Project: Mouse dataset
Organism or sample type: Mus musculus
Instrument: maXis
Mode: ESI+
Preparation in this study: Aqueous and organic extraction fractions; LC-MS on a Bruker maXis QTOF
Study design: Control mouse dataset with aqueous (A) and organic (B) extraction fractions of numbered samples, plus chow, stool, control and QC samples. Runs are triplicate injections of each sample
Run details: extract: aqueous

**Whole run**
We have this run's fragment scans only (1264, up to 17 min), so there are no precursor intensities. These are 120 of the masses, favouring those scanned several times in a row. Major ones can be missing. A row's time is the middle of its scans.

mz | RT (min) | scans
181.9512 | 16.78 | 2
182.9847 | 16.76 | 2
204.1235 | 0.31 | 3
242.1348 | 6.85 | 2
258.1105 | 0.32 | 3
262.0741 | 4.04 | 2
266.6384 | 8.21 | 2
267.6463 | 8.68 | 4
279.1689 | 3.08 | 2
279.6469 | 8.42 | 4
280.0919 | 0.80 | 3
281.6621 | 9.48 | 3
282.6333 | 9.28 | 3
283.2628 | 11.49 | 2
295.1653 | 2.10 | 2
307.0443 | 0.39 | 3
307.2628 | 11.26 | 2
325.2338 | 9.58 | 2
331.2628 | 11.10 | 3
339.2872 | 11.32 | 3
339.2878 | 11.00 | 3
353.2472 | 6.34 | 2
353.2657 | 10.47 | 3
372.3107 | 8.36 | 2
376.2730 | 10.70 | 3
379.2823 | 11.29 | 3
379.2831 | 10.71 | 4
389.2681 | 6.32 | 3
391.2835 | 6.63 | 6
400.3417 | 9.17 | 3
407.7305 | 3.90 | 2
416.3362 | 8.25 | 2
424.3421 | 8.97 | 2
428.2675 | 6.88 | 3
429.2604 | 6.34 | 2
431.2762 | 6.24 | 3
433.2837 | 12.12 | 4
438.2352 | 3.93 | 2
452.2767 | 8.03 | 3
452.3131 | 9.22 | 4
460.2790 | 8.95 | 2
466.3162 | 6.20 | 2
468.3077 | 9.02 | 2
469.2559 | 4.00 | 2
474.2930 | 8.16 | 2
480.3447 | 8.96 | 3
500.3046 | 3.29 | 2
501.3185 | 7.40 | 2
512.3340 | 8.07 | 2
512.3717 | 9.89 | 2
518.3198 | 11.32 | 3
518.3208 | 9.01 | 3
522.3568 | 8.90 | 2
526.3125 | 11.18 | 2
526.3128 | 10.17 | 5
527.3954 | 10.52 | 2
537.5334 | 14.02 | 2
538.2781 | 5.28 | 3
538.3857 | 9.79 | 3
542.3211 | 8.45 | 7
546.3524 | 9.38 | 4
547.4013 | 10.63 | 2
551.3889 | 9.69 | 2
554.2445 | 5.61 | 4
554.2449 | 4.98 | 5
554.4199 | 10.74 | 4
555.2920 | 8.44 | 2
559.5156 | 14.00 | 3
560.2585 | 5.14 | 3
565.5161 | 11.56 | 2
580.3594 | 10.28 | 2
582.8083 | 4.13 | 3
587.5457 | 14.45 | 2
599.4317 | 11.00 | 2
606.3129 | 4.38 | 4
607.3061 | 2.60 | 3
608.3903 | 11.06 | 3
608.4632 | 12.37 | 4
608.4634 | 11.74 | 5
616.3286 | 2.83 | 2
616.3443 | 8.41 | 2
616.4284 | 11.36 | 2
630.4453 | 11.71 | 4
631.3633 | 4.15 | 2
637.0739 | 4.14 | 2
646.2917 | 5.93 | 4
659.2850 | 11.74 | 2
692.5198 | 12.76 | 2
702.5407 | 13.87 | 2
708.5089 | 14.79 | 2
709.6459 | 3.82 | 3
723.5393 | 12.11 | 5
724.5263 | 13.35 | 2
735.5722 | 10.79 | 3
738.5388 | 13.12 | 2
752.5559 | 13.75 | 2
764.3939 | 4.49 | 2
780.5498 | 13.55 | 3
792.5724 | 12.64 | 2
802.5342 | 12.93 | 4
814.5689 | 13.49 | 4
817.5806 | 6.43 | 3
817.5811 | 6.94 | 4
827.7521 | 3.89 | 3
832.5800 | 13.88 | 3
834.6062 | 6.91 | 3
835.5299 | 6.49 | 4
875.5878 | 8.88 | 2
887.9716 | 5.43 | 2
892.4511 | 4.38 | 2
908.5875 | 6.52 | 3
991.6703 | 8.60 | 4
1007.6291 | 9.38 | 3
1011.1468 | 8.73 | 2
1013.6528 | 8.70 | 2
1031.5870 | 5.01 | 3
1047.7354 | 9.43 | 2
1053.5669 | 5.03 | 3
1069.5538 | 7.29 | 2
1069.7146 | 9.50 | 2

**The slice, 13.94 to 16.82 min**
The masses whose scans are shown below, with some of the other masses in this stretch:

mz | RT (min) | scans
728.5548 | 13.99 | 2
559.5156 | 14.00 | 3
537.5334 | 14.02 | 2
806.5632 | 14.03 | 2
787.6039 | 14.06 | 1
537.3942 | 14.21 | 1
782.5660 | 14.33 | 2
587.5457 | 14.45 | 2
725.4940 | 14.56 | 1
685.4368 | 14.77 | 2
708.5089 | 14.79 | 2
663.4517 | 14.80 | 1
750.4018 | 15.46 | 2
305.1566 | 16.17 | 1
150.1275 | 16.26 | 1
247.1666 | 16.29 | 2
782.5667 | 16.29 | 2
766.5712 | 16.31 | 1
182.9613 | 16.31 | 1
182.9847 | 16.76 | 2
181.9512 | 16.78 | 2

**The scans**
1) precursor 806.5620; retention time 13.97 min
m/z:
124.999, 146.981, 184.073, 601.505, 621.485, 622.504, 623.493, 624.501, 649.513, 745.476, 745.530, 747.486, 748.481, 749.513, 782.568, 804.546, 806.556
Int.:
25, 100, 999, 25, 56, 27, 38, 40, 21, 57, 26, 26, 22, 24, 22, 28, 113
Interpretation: C46H81NO8P+; most likely C46H80NO8P as [M+H]+. No structure assigned. Confidence 0.90.
Peak assignments: 184.073 C5H15NO4P+

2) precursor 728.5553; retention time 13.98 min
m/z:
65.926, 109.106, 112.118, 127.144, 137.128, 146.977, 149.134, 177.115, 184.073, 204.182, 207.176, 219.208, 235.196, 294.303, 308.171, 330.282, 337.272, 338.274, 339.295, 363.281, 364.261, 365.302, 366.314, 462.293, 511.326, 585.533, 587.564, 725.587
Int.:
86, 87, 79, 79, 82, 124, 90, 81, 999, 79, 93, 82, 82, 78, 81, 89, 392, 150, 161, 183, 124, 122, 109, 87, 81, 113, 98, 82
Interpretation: Ion formula probably C41H79NO7P+.
Peak assignments: 219.208 C16H27+ | 337.272 C21H37O3+ | 365.302 C23H41O3+ | 462.293 C23H45NO6P+ | 585.533 C36H74O3P+

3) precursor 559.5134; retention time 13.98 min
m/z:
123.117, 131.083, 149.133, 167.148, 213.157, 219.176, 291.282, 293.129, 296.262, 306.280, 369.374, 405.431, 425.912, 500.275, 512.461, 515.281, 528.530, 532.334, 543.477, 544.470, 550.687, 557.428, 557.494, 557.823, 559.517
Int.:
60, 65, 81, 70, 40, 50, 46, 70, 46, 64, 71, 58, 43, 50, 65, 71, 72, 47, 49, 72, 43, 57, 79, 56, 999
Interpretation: The ion is C34H68N2NaO2+. This ion alone may not settle the call.

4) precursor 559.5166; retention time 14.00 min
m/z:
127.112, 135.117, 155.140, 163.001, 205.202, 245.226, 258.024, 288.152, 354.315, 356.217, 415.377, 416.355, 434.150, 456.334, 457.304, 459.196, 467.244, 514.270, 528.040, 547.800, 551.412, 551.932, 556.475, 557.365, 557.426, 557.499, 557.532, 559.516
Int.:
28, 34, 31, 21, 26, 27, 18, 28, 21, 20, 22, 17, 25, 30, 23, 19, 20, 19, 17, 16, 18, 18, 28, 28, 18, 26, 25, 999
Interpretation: Ion formula probably C34H68N2NaO2+. This ion alone may not settle the call.

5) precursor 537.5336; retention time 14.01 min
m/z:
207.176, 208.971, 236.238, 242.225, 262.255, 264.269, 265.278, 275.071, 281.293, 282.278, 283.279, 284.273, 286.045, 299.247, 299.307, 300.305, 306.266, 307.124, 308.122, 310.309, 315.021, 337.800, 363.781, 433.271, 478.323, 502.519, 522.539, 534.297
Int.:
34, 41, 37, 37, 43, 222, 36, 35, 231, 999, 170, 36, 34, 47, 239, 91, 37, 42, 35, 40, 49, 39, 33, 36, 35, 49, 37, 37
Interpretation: Ion formula probably C34H69N2O2+. This scan alone may not settle the call. Confidence 0.78.
Structure candidates for C34H68N2O2 [M+H]+, most likely first: N-[2-(hexadecanoylamino)ethyl]hexadecanamide, CCCCCCCCCCCCCCCC(=O)NCCNC(=O)CCCCCCCCCCCCCCC (0.11) | other (0.89)
Peak assignments: 264.269 C18H34N+ | 281.293 C18H37N2+ | 282.278 C18H36NO+ | 310.309 C20H40NO+

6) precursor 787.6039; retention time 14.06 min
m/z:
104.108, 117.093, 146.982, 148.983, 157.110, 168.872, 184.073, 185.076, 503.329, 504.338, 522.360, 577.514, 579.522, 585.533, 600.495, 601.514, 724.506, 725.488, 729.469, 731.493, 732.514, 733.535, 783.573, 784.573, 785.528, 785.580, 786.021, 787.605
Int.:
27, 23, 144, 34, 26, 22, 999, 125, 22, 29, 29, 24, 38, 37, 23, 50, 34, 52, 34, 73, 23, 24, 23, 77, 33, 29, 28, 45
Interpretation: The ion is C44H85NO8P+. What was isolated is the M+1 isotope of that ion. Confidence 0.95.

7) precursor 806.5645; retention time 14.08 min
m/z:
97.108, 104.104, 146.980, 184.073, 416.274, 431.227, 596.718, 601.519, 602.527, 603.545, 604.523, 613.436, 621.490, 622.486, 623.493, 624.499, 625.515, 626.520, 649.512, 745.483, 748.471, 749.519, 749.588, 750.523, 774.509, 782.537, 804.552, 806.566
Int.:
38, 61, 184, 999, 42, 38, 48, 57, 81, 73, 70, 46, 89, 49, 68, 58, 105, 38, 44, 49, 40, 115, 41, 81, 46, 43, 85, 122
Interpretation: C46H81NO8P+; most likely C46H80NO8P as [M+H]+. No structure assigned. Confidence 0.77.
Peak assignments: 184.073 C5H15NO4P+ | 601.519 C39H69O4+ | 613.436 C38H62O4P+ | 621.490 C41H65O4+ | 806.566 C46H81NO8P+ (precursor)

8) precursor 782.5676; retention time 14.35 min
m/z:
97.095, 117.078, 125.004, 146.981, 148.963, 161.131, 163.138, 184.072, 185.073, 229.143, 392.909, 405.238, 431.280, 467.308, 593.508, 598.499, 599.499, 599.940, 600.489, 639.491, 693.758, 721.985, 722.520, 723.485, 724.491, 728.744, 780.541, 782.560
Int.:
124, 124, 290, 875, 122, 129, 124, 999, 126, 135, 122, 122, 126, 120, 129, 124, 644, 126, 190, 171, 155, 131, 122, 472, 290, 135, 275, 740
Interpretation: Probably PC 36:4, C44H80NO8P, as [M+H]+. Confidence 0.76.
Peak assignments: 148.963 C3H2O5P+ | 161.131 C12H17+ | 184.072 C5H15NO4P+ | 229.143 C12H21O4+ | 431.280 C26H39O5+ | 467.308 C23H48O7P+ | 599.499 C39H67O4+ | 724.491 C40H71NO8P+ loss of C4H10 | 782.560 C44H81NO8P+ (precursor)

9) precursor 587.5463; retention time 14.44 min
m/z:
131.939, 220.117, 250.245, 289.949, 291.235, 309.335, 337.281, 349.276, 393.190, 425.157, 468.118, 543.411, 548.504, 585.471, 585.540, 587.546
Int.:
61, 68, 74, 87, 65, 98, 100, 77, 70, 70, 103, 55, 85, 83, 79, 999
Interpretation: Ion formula probably C36H72N2NaO2+. This ion alone may not settle the call.

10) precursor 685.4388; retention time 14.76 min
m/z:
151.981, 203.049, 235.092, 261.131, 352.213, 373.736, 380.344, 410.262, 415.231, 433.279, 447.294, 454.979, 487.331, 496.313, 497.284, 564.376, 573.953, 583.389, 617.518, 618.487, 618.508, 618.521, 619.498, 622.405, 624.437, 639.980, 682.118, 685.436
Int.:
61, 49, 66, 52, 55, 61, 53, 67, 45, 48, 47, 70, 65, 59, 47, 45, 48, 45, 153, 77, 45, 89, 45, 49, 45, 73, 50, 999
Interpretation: The ion is C42H63NaO4P+. This ion alone may not settle the call.

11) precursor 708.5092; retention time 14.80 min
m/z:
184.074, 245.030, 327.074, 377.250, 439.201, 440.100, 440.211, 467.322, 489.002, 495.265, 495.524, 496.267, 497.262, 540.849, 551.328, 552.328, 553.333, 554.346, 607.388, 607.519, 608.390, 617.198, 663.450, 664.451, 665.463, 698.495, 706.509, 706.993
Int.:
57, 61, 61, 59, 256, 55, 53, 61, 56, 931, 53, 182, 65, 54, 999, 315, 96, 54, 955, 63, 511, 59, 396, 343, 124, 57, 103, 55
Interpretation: Precursor loses C2H7N to 663.450. Candidate ion formulas, none certain: C37H76NO7P2+ 0.13.

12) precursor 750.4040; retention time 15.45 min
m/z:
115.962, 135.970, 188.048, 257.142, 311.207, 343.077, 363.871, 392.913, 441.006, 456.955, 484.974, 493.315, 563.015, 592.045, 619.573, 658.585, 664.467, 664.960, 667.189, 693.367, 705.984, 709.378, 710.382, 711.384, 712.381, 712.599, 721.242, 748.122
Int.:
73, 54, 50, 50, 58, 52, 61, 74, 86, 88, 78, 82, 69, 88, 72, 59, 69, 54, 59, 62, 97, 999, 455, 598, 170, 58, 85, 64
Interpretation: Candidate ion formulas, none certain: C39H60NO13+ 0.13.

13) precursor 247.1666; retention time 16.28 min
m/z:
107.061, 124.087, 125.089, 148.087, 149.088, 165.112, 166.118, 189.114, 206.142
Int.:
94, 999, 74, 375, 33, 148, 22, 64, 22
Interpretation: Ion formula probably C12H19N6+. Confidence 0.74.
Peak assignments: 107.061 C6H7N2+ | 124.087 C6H10N3+ | 148.087 C8H10N3+ loss of C4H9N3 | 165.112 C8H13N4+ loss of C4H6N2 | 189.114 C10H13N4+ loss of C2H6N2

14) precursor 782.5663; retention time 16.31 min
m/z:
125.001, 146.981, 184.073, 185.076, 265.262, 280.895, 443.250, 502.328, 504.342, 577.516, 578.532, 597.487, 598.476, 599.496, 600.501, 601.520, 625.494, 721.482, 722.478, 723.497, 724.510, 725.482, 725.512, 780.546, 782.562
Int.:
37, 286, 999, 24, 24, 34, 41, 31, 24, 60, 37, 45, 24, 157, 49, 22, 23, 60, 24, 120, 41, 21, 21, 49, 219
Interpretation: The ion is C42H82NNaO8P+. Confidence 0.97.
Peak assignments: 146.981 C2H5NaO4P+ | 723.497 C39H73NaO8P+ loss of C3H9N | 782.562 C42H82NNaO8P+ (precursor)

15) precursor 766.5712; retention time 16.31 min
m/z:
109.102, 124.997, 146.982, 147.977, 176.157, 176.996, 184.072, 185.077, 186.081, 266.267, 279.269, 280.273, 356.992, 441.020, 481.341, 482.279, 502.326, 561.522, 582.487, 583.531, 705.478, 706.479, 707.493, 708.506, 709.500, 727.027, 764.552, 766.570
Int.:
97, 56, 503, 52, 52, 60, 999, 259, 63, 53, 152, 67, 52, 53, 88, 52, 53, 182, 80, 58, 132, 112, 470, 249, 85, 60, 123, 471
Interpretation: Ion formula probably C44H81NO7P+. Confidence 0.76. Class: Glycerophospholipids.
Peak assignments: 109.102 C8H13+ | 184.072 C5H15NO4P+ | 279.269 C19H35O+ | 481.341 C28H50O4P+ | 502.326 C26H49NO6P+ | 561.522 C37H69O3+ | 707.493 C41H72O7P+ loss of C3H9N | 766.570 C44H81NO7P+ (precursor)

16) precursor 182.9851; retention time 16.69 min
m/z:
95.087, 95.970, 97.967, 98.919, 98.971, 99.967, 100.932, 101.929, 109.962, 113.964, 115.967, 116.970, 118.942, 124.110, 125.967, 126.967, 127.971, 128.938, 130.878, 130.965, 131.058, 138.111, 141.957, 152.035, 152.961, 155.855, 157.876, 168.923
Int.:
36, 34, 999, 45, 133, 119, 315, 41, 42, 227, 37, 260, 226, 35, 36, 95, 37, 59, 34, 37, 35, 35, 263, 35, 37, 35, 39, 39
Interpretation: Reads as inorganic or metal-containing ion. Confidence 0.80.

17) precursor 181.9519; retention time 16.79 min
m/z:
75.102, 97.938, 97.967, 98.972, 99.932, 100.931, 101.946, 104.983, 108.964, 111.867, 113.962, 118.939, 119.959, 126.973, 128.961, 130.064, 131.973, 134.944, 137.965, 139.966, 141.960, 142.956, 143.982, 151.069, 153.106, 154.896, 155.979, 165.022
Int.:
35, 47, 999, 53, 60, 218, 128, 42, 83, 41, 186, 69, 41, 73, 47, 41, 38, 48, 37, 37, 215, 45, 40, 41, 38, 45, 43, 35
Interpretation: Reads as inorganic or metal-containing ion. Confidence 0.80.

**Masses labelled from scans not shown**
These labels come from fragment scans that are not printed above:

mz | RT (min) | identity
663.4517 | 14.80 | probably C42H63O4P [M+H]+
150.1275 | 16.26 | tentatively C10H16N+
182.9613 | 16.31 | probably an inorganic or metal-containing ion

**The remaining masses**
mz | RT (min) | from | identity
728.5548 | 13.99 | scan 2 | tentatively C41H79NO7P+
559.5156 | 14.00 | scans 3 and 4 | probably C34H68N2NaO2+
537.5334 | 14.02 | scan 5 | tentatively C34H69N2O2+
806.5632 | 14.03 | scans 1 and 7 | probably C46H80NO8P [M+H]+
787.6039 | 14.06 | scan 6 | perhaps an isotope peak of C44H85NO8P+
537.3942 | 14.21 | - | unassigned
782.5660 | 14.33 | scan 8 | likely PC 36:4, C44H80NO8P [M+H]+
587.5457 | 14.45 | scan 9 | tentatively C36H72N2NaO2+
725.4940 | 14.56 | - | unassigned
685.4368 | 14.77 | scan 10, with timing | probably [M+Na]+ of the molecule that gives 663.4517 (C42H63O4P)
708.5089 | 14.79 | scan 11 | unassigned
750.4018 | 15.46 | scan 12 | unassigned
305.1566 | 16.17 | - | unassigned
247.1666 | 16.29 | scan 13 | tentatively C12H19N6+
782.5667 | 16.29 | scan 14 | C42H82NNaO8P+
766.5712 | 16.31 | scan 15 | tentatively C44H81NO7P+
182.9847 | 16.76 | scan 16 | probably an inorganic or metal-containing ion
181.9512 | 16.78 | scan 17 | probably an inorganic or metal-containing ion

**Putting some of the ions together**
- At 14.80 min, 2 masses probably come from one molecule, C42H63O4P: 663.4517 [M+H]+ and 685.4368 [M+Na]+.